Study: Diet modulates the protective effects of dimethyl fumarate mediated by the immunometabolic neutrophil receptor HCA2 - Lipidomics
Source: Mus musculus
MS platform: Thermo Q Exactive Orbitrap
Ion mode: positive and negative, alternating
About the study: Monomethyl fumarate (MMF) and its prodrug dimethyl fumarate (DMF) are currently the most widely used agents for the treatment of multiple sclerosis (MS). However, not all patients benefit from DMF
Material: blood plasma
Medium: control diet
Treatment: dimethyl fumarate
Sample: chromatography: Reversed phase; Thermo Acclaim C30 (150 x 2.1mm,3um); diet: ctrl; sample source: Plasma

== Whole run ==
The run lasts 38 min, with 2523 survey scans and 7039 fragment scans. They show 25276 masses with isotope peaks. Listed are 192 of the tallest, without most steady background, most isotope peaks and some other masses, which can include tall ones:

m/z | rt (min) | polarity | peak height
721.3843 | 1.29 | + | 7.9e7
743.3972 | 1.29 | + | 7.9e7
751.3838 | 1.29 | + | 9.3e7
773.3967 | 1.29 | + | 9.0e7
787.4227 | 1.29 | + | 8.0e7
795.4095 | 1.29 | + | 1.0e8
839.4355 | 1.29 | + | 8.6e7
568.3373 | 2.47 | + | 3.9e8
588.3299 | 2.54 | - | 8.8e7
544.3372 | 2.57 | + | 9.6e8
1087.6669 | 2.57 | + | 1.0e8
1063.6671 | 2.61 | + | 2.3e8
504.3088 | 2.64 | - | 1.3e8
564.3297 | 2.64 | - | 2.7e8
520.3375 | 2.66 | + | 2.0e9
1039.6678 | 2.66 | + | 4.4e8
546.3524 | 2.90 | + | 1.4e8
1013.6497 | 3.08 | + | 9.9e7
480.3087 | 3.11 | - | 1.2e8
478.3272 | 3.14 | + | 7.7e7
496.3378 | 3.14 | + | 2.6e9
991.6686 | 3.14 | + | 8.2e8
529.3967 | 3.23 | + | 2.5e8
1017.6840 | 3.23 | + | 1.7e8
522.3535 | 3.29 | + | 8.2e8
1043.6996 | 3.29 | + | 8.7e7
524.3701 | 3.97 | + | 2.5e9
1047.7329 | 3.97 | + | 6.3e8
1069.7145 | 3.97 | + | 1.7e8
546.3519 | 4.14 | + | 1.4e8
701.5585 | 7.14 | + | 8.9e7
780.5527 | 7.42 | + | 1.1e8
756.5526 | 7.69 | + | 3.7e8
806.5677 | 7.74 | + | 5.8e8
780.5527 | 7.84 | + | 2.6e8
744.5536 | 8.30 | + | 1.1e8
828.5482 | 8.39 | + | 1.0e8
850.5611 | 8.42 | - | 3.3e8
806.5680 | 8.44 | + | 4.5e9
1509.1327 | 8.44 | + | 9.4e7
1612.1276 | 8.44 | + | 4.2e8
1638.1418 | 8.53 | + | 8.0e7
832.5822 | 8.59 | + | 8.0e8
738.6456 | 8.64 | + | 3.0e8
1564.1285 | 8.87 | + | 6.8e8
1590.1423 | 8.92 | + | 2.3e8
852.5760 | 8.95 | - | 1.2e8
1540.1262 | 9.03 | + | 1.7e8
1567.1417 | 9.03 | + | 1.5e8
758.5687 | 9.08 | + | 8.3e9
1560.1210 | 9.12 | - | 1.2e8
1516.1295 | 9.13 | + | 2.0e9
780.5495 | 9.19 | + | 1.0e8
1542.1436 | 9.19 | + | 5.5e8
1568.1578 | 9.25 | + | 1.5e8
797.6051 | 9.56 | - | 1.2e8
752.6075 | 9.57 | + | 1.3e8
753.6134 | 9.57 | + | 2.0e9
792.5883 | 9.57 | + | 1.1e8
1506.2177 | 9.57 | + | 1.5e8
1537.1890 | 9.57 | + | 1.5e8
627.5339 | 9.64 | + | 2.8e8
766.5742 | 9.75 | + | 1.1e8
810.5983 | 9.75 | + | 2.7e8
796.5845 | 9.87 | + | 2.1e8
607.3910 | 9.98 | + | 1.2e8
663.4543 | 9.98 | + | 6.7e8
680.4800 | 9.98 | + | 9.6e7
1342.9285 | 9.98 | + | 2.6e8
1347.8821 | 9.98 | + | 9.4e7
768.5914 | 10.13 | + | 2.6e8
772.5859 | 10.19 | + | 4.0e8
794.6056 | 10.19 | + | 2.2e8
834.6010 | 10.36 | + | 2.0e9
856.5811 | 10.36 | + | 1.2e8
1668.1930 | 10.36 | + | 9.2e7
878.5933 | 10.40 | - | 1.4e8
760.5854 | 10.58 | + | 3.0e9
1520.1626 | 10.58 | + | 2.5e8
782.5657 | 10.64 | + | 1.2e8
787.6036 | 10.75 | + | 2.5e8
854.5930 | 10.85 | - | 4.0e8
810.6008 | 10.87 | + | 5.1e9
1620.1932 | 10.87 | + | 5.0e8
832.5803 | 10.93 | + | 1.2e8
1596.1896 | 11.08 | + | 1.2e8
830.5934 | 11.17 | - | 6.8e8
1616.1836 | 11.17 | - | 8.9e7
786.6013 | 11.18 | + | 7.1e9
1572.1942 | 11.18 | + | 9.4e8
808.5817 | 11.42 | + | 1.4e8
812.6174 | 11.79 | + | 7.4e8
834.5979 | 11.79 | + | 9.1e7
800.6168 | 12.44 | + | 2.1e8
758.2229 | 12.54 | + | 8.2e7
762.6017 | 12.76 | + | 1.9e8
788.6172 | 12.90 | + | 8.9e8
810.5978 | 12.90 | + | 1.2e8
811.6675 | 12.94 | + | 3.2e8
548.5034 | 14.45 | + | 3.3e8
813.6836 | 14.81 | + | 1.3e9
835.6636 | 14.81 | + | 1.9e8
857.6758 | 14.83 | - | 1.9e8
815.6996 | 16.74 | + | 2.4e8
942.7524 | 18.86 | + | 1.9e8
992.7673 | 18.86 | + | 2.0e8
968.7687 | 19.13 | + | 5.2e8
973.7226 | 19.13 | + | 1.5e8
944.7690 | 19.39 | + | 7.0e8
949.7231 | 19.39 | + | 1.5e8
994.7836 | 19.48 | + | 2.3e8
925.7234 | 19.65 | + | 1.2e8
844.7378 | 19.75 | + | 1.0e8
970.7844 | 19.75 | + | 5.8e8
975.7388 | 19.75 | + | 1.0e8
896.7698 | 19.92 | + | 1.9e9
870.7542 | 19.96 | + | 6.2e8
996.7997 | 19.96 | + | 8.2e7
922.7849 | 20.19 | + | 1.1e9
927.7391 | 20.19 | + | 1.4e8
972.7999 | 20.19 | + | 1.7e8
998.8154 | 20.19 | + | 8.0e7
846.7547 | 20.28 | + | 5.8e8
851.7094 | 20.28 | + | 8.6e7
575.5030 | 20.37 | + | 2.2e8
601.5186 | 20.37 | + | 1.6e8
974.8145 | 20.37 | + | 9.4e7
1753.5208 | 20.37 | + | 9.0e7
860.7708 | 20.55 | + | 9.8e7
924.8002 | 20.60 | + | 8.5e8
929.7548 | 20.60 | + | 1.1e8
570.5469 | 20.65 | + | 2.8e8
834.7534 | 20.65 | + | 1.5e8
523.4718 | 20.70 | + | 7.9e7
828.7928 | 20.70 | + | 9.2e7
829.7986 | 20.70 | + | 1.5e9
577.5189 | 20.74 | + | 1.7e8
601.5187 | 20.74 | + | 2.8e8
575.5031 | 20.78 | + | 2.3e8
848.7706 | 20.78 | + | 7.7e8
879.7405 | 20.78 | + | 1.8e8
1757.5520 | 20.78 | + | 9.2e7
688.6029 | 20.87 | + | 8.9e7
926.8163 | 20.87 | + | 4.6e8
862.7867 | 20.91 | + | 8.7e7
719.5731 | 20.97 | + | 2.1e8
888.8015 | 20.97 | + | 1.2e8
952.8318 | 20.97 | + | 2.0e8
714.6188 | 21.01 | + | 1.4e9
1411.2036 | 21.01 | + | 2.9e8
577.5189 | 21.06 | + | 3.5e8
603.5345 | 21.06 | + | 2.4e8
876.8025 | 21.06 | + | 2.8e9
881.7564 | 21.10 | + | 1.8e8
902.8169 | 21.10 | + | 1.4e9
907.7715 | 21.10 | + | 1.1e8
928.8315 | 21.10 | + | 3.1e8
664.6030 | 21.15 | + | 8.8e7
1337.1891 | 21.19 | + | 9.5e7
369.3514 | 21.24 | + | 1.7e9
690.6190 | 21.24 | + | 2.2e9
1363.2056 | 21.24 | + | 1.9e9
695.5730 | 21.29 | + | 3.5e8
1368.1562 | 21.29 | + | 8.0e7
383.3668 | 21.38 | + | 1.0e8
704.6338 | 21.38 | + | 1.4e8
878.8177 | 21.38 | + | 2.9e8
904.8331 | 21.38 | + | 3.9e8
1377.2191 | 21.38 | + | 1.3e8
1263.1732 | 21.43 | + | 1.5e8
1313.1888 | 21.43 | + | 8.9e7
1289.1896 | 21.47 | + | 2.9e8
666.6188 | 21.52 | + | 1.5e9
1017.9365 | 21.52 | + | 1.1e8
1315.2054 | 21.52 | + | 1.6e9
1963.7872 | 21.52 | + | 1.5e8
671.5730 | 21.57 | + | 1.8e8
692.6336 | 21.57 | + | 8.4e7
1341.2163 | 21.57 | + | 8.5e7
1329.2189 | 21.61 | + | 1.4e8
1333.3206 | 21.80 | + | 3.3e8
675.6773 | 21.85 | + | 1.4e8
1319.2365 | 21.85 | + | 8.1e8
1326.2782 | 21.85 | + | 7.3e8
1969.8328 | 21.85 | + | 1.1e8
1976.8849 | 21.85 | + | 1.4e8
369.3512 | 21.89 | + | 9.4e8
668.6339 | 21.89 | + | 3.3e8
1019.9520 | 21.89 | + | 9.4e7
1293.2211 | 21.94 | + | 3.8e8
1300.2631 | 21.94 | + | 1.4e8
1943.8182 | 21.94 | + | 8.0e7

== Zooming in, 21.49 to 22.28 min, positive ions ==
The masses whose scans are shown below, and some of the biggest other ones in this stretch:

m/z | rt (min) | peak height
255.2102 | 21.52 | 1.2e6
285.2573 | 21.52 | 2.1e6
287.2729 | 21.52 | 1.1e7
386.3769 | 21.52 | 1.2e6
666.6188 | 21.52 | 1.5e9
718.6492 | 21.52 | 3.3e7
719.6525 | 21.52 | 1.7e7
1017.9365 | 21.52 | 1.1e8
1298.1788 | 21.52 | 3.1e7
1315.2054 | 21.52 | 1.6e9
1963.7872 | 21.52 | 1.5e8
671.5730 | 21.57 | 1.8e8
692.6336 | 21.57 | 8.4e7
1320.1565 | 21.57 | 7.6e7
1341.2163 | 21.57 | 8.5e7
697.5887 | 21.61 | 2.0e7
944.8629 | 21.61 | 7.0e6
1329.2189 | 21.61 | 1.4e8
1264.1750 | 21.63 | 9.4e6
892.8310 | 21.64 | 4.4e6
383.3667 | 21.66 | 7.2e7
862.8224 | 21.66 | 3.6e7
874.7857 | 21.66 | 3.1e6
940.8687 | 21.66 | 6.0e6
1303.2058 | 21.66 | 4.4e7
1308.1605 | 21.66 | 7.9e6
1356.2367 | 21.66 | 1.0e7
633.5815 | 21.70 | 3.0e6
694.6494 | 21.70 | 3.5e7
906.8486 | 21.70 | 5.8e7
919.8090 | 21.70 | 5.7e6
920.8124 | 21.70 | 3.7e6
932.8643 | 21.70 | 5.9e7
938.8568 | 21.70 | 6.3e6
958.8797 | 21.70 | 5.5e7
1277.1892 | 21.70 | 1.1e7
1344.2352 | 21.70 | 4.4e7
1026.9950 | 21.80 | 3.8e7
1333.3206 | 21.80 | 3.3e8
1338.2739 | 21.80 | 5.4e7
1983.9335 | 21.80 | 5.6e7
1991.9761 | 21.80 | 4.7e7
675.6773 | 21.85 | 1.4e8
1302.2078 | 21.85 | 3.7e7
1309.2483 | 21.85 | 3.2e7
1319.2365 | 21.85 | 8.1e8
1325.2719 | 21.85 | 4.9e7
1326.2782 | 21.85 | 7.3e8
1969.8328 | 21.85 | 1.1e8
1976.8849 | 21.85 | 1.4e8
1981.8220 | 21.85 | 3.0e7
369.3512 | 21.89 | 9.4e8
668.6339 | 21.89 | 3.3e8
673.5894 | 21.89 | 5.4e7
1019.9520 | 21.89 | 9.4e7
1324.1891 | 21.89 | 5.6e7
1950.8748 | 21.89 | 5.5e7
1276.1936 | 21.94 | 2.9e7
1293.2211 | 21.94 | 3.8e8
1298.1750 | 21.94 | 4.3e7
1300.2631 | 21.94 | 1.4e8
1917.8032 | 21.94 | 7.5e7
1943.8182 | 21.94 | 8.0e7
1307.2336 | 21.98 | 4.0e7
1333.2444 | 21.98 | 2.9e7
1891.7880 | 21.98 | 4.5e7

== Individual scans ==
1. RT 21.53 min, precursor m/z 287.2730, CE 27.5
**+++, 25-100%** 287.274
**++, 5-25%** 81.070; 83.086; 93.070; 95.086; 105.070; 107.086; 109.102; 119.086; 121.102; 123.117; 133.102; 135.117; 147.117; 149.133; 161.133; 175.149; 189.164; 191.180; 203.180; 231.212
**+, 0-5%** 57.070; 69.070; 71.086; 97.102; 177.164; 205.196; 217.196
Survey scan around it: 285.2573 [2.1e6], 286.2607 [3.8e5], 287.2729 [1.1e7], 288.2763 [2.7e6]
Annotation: The ion is C21H35+.
Annotated peaks: 57.070 C4H9+; 69.070 C5H9+; 71.086 C5H11+; 81.070 C6H9+; 83.086 C6H11+; 93.070 C7H9+; 95.086 C7H11+; 97.102 C7H13+; 105.070 C8H9+; 107.086 C8H11+; 109.102 C8H13+; 119.086 C9H11+; 121.102 C9H13+; 123.117 C9H15+; 133.102 C10H13+; 135.117 C10H15+; 147.117 C11H15+; 149.133 C11H17+; 161.133 C12H17+; 175.149 C13H19+; 177.164 C13H21+; 189.164 C14H21+ (loss of C7H14); 191.180 C14H23+ (loss of C7H12); 203.180 C15H23+ (loss of C6H12); 205.196 C15H25+ (loss of C6H10); 217.196 C16H25+ (loss of C5H10); 231.212 C17H27+ (loss of C4H8); 287.274 C21H35+ (precursor)

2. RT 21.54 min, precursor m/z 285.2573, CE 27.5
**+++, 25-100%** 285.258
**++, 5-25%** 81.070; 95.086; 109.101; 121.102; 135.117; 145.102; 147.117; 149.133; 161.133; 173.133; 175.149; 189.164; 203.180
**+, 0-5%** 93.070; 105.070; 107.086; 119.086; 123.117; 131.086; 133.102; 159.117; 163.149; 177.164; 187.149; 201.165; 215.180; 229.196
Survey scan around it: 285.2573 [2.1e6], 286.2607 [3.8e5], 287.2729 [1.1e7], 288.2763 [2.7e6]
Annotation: The ion is C21H33+. Class: Steroids and steroid derivatives.
Annotated peaks: 81.070 C6H9+; 93.070 C7H9+; 95.086 C7H11+; 105.070 C8H9+; 107.086 C8H11+; 109.101 C8H13+; 119.086 C9H11+; 121.102 C9H13+; 123.117 C9H15+; 131.086 C10H11+; 133.102 C10H13+; 135.117 C10H15+; 145.102 C11H13+; 147.117 C11H15+; 149.133 C11H17+; 159.117 C12H15+; 161.133 C12H17+; 163.149 C12H19+; 173.133 C13H17+; 175.149 C13H19+; 177.164 C13H21+; 187.149 C14H19+ (loss of C7H14); 189.164 C14H21+ (loss of C7H12); 201.165 C15H21+ (loss of C6H12); 203.180 C15H23+ (loss of C6H10); 215.180 C16H23+ (loss of C5H10); 229.196 C17H25+ (loss of C4H8); 285.258 C21H33+ (precursor)
Ranked candidates: 45% pregnanediol, CC(O)C1CCC2C3CCC4CC(O)CCC4(C)C3CCC12C as [M+H-2H2O]+; 4% 5alpha-pregnene-3beta-ol, C=CC1CCC2C3CCC4CC(O)CCC4(C)C3CCC12C as [M+H-H2O]+; 51% other

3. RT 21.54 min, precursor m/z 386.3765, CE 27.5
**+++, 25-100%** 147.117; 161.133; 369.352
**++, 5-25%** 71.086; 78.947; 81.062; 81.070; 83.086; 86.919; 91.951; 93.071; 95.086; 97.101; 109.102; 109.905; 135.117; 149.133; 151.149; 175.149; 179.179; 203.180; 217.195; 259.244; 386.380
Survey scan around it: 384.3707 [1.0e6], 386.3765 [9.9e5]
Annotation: The ion is C27H48N+. Class: Steroids and steroid derivatives.
Annotated peaks: 71.086 C5H11+; 81.070 C6H9+; 83.086 C6H11+; 93.071 C7H9+; 95.086 C7H11+; 97.101 C7H13+; 109.102 C8H13+; 135.117 C10H15+; 147.117 C11H15+; 149.133 C11H17+; 151.149 C11H19+; 161.133 C12H17+; 175.149 C13H19+; 179.179 C13H23+; 203.180 C15H23+; 217.195 C16H25+; 259.244 C19H31+; 369.352 C27H45+ (loss of NH3); 386.380 C27H48N+ (precursor)

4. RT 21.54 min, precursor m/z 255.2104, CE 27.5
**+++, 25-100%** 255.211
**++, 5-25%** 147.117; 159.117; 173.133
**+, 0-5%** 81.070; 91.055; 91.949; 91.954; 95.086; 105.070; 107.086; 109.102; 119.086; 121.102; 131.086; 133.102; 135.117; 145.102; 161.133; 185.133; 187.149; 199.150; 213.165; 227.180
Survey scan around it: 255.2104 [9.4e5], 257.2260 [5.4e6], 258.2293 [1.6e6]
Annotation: The ion is C19H27+. Class: Steroids and steroid derivatives.
Annotated peaks: 81.070 C6H9+; 91.055 C7H7+; 95.086 C7H11+; 105.070 C8H9+; 107.086 C8H11+; 109.102 C8H13+; 119.086 C9H11+; 121.102 C9H13+; 131.086 C10H11+; 133.102 C10H13+; 135.117 C10H15+; 145.102 C11H13+; 147.117 C11H15+; 159.117 C12H15+ (loss of C7H12); 161.133 C12H17+ (loss of C7H10); 173.133 C13H17+ (loss of C6H10); 185.133 C14H17+ (loss of C5H10); 187.149 C14H19+ (loss of C5H8); 199.150 C15H19+ (loss of C4H8); 213.165 C16H21+ (loss of C3H6); 227.180 C17H23+ (loss of C2H4); 255.211 C19H27+ (precursor)
Ranked candidates for C19H30O2 [M+H-2H2O]+: 10% CC12C=CCC1C1C(O)CC3CC(O)CCC3(C)C1CC2; 90% other

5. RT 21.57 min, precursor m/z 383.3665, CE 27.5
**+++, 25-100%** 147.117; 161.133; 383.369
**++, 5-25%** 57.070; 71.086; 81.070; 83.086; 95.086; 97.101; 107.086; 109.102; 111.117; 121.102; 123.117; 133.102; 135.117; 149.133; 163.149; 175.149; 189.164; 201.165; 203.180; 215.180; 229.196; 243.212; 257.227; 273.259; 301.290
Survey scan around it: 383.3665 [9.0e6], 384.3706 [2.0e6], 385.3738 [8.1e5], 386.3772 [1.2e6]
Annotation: The ion is C28H47+.
Annotated peaks: 57.070 C4H9+; 71.086 C5H11+; 81.070 C6H9+; 83.086 C6H11+; 95.086 C7H11+; 97.101 C7H13+; 107.086 C8H11+; 109.102 C8H13+; 111.117 C8H15+; 121.102 C9H13+; 123.117 C9H15+; 133.102 C10H13+; 135.117 C10H15+; 147.117 C11H15+; 149.133 C11H17+; 161.133 C12H17+; 163.149 C12H19+; 175.149 C13H19+; 189.164 C14H21+; 201.165 C15H21+; 203.180 C15H23+; 215.180 C16H23+; 229.196 C17H25+; 243.212 C18H27+; 257.227 C19H29+; 273.259 C20H33+; 301.290 C22H37+ (loss of C6H10); 383.369 C28H47+ (precursor)
Ranked candidates: 26% Campesterol, CC(C)C(C)CCC(C)C1CCC2C3CC=C4CC(O)CCC4(C)C3CCC12C as [M+H-H2O]+; 4% 6alpha-hydroxycampestanol, CC(C)C(C)CCC(C)C1CCC2C3CC(O)C4CC(O)CCC4(C)C3CCC12C as [M+H-2H2O]+; 70% other

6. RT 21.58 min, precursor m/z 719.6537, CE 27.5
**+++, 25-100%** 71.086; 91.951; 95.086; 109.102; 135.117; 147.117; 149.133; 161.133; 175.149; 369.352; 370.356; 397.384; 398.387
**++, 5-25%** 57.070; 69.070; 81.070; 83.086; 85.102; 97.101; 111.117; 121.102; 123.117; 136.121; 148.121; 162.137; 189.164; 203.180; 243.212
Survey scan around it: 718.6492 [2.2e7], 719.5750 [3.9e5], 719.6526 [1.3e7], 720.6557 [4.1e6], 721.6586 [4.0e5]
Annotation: The ion is C49H84NO2+. Class: Steroids and steroid derivatives. The selected precursor is its M+1 isotope peak.

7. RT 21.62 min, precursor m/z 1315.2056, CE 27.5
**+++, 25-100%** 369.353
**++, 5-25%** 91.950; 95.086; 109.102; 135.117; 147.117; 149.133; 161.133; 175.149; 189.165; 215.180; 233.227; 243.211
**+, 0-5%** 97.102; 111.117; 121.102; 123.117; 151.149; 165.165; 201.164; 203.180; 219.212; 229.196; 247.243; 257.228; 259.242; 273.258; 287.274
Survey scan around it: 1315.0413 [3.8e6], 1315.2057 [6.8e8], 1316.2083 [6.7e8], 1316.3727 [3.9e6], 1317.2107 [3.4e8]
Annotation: [2M+NH4]+ of CE 18:2, C45H76O2. This ion alone may not settle the call.
Annotated peaks: 95.086 C7H11+; 109.102 C8H13+; 135.117 C10H15+; 147.117 C11H15+; 149.133 C11H17+; 161.133 C12H17+; 175.149 C13H19+; 189.165 C14H21+; 203.180 C15H23+; 215.180 C16H23+; 233.227 C17H29+; 243.211 C18H27+; 257.228 C19H29+; 369.353 C27H45+

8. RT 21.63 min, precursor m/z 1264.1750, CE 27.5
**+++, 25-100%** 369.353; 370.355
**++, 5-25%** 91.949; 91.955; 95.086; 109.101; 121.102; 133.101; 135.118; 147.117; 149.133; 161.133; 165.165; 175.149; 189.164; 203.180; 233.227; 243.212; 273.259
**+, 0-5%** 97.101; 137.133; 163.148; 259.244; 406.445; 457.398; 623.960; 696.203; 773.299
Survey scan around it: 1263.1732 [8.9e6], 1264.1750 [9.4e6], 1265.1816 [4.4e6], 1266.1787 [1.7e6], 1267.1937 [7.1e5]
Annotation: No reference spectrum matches. Formula: undetermined. By mass alone: 165.165 C12H21+, 161.133 C12H17+, 149.133 C11H17+, 147.117 C11H15+, 135.118 C10H15+, 133.101 C10H13+, 121.102 C9H13+, 109.101 C8H13+, 95.086 C7H11+.

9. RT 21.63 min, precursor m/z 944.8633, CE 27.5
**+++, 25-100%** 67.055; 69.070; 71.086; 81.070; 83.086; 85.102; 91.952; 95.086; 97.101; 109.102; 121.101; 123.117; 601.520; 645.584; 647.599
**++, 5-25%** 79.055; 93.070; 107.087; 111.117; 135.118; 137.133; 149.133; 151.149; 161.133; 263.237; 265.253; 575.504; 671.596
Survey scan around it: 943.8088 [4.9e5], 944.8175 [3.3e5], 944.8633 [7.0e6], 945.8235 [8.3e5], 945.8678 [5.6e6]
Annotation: Level 3: TG 57:3 | C60H110O6 | [M+NH4]+.
Annotated peaks: 67.055 C5H7+; 69.070 C5H9+; 71.086 C5H11+; 79.055 C6H7+; 81.070 C6H9+; 83.086 C6H11+; 85.102 C6H13+; 93.070 C7H9+; 95.086 C7H11+; 97.101 C7H13+; 107.087 C8H11+; 109.102 C8H13+; 111.117 C8H15+; 121.101 C9H13+; 123.117 C9H15+; 135.118 C10H15+; 137.133 C10H17+; 149.133 C11H17+; 151.149 C11H19+; 161.133 C12H17+; 263.237 C18H31O+; 265.253 C18H33O+; 575.504 C37H67O4+; 601.520 C39H69O4+; 645.584 C42H77O4+; 647.599 C42H79O4+; 671.596 C44H79O4+

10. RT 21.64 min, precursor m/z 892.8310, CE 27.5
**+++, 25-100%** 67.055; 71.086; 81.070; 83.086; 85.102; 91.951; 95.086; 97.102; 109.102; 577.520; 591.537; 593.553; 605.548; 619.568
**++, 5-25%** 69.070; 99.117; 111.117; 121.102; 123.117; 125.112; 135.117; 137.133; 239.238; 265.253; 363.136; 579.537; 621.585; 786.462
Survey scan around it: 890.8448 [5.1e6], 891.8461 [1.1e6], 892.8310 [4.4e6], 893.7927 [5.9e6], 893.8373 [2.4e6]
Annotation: Lipid: TG 53:1 (C56H106O6, [M+NH4]+).
Annotated peaks: 67.055 C5H7+; 69.070 C5H9+; 71.086 C5H11+; 81.070 C6H9+; 83.086 C6H11+; 85.102 C6H13+; 95.086 C7H11+; 97.102 C7H13+; 99.117 C7H15+; 109.102 C8H13+; 111.117 C8H15+; 121.102 C9H13+; 123.117 C9H15+; 135.117 C10H15+; 137.133 C10H17+; 239.238 C16H31O+; 265.253 C18H33O+; 577.520 C37H69O4+; 579.537 C37H71O4+; 591.537 C38H71O4+; 593.553 C38H73O4+; 619.568 C40H75O4+; 621.585 C40H77O4+

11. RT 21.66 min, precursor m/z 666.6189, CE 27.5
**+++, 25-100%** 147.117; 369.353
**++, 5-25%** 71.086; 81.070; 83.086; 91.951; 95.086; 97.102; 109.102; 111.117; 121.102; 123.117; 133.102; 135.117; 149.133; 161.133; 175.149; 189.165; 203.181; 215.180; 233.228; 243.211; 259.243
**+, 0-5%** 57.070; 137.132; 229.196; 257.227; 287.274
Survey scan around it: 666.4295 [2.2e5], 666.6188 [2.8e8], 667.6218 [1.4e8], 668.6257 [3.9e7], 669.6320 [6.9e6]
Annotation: Appears at about the same time as scan 7, and together they fit one molecule, C45H76O2, as [2M+NH4]+ there and [M+NH4]+ here. Lipid: CE 18:2 (C45H76O2, [M+NH4]+).
Annotated peaks: 57.070 C4H9+; 71.086 C5H11+; 81.070 C6H9+; 83.086 C6H11+; 95.086 C7H11+; 97.102 C7H13+; 109.102 C8H13+; 111.117 C8H15+; 121.102 C9H13+; 123.117 C9H15+; 133.102 C10H13+; 135.117 C10H15+; 137.132 C10H17+; 147.117 C11H15+; 149.133 C11H17+; 161.133 C12H17+; 175.149 C13H19+; 189.165 C14H21+; 203.181 C15H23+; 215.180 C16H23+; 229.196 C17H25+; 233.228 C17H29+; 243.211 C18H27+; 257.227 C19H29+; 259.243 C19H31+; 287.274 C21H35+; 369.353 C27H45+

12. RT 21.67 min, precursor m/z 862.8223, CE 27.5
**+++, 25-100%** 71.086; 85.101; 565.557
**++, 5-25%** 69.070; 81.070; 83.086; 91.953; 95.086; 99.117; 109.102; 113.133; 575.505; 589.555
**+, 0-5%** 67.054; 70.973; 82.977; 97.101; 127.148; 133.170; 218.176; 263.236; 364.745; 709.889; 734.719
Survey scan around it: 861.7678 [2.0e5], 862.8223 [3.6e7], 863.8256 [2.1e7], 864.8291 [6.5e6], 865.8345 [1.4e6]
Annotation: Tentative composition C55H108NO5+.
Annotated peaks: 67.054 C5H7+; 69.070 C5H9+; 71.086 C5H11+; 81.070 C6H9+; 83.086 C6H11+; 85.101 C6H13+; 95.086 C7H11+; 97.101 C7H13+; 99.117 C7H15+; 109.102 C8H13+; 113.133 C8H17+; 127.148 C9H19+; 565.557 C37H73O3+; 589.555 C39H73O3+

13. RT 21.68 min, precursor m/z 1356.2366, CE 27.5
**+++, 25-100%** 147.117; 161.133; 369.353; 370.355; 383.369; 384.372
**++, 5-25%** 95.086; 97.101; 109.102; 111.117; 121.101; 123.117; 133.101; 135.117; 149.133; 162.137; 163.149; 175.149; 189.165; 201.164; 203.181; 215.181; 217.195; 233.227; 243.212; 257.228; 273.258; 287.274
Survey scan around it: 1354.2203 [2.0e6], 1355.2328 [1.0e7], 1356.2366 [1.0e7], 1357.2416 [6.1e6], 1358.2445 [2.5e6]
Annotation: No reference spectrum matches. Formula: undetermined. By mass alone: 163.149 C12H19+, 161.133 C12H17+, 149.133 C11H17+, 147.117 C11H15+, 135.117 C10H15+, 133.101 C10H13+, 123.117 C9H15+, 121.101 C9H13+, 111.117 C8H15+, 109.102 C8H13+, 97.101 C7H13+, 95.086 C7H11+.

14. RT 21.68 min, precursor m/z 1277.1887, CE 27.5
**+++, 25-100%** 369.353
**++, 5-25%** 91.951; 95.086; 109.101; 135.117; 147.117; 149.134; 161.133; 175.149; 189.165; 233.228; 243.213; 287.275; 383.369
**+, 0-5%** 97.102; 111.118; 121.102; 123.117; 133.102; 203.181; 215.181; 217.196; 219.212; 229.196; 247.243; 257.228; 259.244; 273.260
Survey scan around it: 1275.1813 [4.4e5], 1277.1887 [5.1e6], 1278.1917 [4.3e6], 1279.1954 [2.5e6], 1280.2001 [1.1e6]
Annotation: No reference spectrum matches. Formula: undetermined. By mass alone: 161.133 C12H17+, 149.134 C11H17+, 147.117 C11H15+, 135.117 C10H15+, 109.101 C8H13+, 95.086 C7H11+.

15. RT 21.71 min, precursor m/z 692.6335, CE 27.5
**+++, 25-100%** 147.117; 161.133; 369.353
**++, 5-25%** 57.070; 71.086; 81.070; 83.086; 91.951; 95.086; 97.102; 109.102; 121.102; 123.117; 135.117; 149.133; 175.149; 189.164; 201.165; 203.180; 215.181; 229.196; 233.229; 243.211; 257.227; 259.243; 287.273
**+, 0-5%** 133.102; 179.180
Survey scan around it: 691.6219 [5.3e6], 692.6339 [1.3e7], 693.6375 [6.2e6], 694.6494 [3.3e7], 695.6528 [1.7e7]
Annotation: [M+NH4]+ of CE 20:3, C47H78O2 (rule-based lipid annotation).
Annotated peaks: 57.070 C4H9+; 71.086 C5H11+; 81.070 C6H9+; 83.086 C6H11+; 95.086 C7H11+; 97.102 C7H13+; 109.102 C8H13+; 121.102 C9H13+; 123.117 C9H15+; 133.102 C10H13+; 135.117 C10H15+; 147.117 C11H15+; 149.133 C11H17+; 161.133 C12H17+; 175.149 C13H19+; 179.180 C13H23+; 189.164 C14H21+; 201.165 C15H21+; 203.180 C15H23+; 215.181 C16H23+; 229.196 C17H25+; 233.229 C17H29+; 243.211 C18H27+; 257.227 C19H29+; 259.243 C19H31+; 287.273 C21H35+; 369.353 C27H45+

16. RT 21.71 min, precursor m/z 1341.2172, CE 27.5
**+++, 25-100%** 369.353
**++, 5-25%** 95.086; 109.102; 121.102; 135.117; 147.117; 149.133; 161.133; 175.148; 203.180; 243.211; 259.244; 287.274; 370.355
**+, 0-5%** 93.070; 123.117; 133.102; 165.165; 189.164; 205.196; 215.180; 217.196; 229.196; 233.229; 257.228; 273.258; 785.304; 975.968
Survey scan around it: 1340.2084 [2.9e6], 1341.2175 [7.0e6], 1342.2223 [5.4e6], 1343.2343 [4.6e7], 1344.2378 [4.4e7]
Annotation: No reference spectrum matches. Formula: undetermined. By mass alone: 161.133 C12H17+, 149.133 C11H17+, 147.117 C11H15+, 135.117 C10H15+, 121.102 C9H13+, 109.102 C8H13+, 95.086 C7H11+.

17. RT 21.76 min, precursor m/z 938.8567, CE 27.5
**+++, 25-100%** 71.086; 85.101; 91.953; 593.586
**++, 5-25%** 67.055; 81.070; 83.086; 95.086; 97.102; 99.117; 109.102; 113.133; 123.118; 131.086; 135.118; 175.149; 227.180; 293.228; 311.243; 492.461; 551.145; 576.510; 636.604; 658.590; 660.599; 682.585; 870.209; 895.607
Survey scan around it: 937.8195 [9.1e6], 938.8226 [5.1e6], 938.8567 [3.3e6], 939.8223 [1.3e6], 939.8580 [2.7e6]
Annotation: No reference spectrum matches. Formula: undetermined. By mass alone: 135.118 C10H15+, 131.086 C10H11+, 123.118 C9H15+, 113.133 C8H17+, 109.102 C8H13+, 99.117 C7H15+, 97.102 C7H13+, 95.086 C7H11+, 85.101 C6H13+, 83.086 C6H11+, 81.070 C6H9+, 71.086 C5H11+, 67.055 C5H7+. The spectrum may be mixed.

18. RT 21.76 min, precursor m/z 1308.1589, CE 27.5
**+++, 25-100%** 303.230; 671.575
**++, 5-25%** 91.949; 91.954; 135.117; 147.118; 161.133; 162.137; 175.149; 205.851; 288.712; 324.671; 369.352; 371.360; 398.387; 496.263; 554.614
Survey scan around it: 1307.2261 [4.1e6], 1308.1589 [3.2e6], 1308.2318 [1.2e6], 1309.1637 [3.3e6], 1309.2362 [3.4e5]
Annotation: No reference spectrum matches. Formula: undetermined. By mass alone: 161.133 C12H17+, 147.118 C11H15+, 135.117 C10H15+.

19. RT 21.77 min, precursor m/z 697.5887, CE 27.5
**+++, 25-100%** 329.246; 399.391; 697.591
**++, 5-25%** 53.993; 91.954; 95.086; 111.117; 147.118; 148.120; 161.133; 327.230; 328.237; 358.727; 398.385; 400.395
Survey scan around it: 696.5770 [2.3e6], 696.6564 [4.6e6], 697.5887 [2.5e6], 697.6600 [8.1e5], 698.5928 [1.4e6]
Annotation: Comes out with scan 15, and the two masses fit one molecule, C47H78O2, as [M+NH4]+ there and [M+Na]+ here. A weak lead: CE 20:3, C47H78O2, [M+Na]+.
Annotated peaks: 95.086 C7H11+; 111.117 C8H15+; 147.118 C11H15+; 161.133 C12H17+; 327.230 C20H32NaO2+; 328.237 C20H33NaO2+•; 329.246 C20H34NaO2+; 697.591 C47H78NaO2+ (precursor)

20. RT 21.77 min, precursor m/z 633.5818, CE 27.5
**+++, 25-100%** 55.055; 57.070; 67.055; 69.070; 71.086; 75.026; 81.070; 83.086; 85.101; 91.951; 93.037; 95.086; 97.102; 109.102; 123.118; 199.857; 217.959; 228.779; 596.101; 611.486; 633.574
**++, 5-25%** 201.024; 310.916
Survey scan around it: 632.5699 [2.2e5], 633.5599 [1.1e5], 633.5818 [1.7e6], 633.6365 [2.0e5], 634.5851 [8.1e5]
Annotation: Tentative composition C41H77O4+.
Annotated peaks: 55.055 C4H7+; 57.070 C4H9+; 67.055 C5H7+; 69.070 C5H9+; 71.086 C5H11+; 81.070 C6H9+; 83.086 C6H11+; 85.101 C6H13+; 95.086 C7H11+; 97.102 C7H13+; 109.102 C8H13+; 123.118 C9H15+

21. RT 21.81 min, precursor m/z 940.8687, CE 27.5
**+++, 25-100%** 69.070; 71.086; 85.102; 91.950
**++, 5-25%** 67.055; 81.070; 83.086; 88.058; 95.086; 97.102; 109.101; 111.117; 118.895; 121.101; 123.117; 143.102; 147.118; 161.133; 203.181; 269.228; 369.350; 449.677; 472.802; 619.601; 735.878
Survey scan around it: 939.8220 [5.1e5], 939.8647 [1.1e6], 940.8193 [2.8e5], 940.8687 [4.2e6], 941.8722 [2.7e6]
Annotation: Tentative composition C61H114NO5+. This ion alone may not settle the call.
Annotated peaks: 67.055 C5H7+; 69.070 C5H9+; 71.086 C5H11+; 81.070 C6H9+; 83.086 C6H11+; 85.102 C6H13+; 95.086 C7H11+; 97.102 C7H13+; 109.101 C8H13+; 111.117 C8H15+; 121.101 C9H13+; 123.117 C9H15+; 147.118 C11H15+; 161.133 C12H17+; 203.181 C15H23+; 269.228 C20H29+; 619.601 C41H79O3+

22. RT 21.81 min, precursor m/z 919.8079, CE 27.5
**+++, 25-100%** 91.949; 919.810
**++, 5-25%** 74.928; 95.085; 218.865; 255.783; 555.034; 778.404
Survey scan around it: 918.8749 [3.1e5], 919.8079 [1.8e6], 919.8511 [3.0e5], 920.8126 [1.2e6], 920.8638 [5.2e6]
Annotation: The ion is C59H108NaO5+. This ion alone may not settle the call.

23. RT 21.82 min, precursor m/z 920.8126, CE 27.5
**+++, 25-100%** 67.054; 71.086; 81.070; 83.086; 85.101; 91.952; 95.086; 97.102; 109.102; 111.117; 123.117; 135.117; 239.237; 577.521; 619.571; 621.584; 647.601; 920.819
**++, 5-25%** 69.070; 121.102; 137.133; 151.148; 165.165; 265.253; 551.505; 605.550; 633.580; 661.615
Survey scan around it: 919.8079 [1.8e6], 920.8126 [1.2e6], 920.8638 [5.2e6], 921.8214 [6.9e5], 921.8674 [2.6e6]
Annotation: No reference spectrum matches. Formula: undetermined. By mass alone: 165.165 C12H21+, 151.148 C11H19+, 137.133 C10H17+, 135.117 C10H15+, 123.117 C9H15+, 121.102 C9H13+, 111.117 C8H15+, 109.102 C8H13+, 97.102 C7H13+, 95.086 C7H11+, 85.101 C6H13+, 83.086 C6H11+, 81.070 C6H9+, 71.086 C5H11+, 69.070 C5H9+, 67.054 C5H7+. The spectrum may be mixed.

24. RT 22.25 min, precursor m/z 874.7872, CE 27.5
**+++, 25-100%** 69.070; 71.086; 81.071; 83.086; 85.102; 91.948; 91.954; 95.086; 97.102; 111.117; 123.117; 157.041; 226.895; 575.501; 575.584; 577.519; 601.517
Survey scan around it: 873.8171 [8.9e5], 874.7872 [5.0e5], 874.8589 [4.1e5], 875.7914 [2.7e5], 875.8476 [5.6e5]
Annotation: The ion is C55H104NO6+. Class: Glycerolipids. The spectrum may be mixed.
Annotated peaks: 69.070 C5H9+; 71.086 C5H11+; 81.071 C6H9+; 83.086 C6H11+; 85.102 C6H13+; 95.086 C7H11+; 97.102 C7H13+; 111.117 C8H15+; 123.117 C9H15+; 577.519 C37H69O4+; 601.517 C39H69O4+

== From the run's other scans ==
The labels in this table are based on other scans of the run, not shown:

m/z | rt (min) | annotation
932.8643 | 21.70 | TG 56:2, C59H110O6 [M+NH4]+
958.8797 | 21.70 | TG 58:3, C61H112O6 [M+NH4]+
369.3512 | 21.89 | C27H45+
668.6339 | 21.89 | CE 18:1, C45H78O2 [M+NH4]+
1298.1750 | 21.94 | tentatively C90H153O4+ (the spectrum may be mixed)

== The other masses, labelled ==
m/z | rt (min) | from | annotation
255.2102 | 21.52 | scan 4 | C19H27+
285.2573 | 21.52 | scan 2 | C21H33+
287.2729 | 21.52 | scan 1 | C21H35+
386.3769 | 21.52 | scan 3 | C27H48N+
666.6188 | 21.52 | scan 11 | CE 18:2, C45H76O2 [M+NH4]+
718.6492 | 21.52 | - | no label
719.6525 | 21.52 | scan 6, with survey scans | probably an isotope peak of 718.6492
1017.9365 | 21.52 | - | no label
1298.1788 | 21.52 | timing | probably [2M+H]+ of the molecule that gives 666.6188 (CE 18:2)
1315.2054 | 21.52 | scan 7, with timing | probably [2M+NH4]+ of the molecule that gives 666.6188 (CE 18:2)
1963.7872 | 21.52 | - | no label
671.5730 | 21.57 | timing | probably [M+Na]+ of the molecule that gives 666.6188 (CE 18:2)
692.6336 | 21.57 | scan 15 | CE 20:3, C47H78O2 [M+NH4]+
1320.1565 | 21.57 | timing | probably [2M+Na]+ of the molecule that gives 666.6188 (CE 18:2)
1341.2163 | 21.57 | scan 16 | no label
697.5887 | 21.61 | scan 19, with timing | probably [M+Na]+ of the molecule that gives 692.6336 (CE 20:3)
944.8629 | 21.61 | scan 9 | TG 57:3, C60H110O6 [M+NH4]+
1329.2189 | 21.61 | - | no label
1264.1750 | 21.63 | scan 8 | no label
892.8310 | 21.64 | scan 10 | TG 53:1, C56H106O6 [M+NH4]+
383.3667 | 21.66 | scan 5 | C28H47+
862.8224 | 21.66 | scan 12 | tentatively C55H108NO5+
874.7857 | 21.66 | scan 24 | C55H104NO6+ (the spectrum may be mixed)
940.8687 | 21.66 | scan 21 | tentatively C61H114NO5+
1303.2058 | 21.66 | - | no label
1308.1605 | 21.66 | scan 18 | no label
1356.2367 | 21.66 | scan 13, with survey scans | probably an isotope peak of 1355.2330
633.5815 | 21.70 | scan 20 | tentatively C41H77O4+
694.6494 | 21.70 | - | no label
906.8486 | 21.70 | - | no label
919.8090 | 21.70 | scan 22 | probably C59H108NaO5+
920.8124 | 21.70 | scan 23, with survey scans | probably an isotope peak of 919.8090
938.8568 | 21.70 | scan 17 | no label
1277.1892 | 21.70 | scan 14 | no label
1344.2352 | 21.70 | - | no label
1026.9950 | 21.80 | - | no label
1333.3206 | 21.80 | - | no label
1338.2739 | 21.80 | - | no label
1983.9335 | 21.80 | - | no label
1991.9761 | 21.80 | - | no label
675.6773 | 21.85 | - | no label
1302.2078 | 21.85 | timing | probably [2M+H]+ of the molecule that gives 668.6339 (CE 18:1)
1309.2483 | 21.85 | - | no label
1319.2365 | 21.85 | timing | probably [2M+NH4]+ of the molecule that gives 668.6339 (CE 18:1)
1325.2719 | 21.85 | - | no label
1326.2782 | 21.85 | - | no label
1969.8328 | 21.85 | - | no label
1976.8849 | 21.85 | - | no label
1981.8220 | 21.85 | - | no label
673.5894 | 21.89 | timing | probably [M+Na]+ of the molecule that gives 668.6339 (CE 18:1)
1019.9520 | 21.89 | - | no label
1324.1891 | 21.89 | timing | probably [2M+Na]+ of the molecule that gives 668.6339 (CE 18:1)
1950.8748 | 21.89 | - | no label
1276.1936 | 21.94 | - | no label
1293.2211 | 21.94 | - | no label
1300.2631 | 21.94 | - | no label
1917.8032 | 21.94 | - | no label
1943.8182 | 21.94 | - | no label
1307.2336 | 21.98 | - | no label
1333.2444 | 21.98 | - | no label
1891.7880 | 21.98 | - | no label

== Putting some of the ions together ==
- At 21.52 min, 5 masses probably come from one molecule, CE 18:2 (C45H76O2): 666.6188 [M+NH4]+, 671.5730 [M+Na]+, 1298.1788 [2M+H]+, 1320.1565 [2M+Na]+ and 1315.2054 [2M+NH4]+.
- At 21.57 min, 2 masses probably come from one molecule, CE 20:3 (C47H78O2): 692.6336 [M+NH4]+ and 697.5887 [M+Na]+.
- At 21.89 min, 5 masses probably come from one molecule, CE 18:1 (C45H78O2): 668.6339 [M+NH4]+, 673.5894 [M+Na]+, 1302.2078 [2M+H]+, 1324.1891 [2M+Na]+ and 1319.2365 [2M+NH4]+.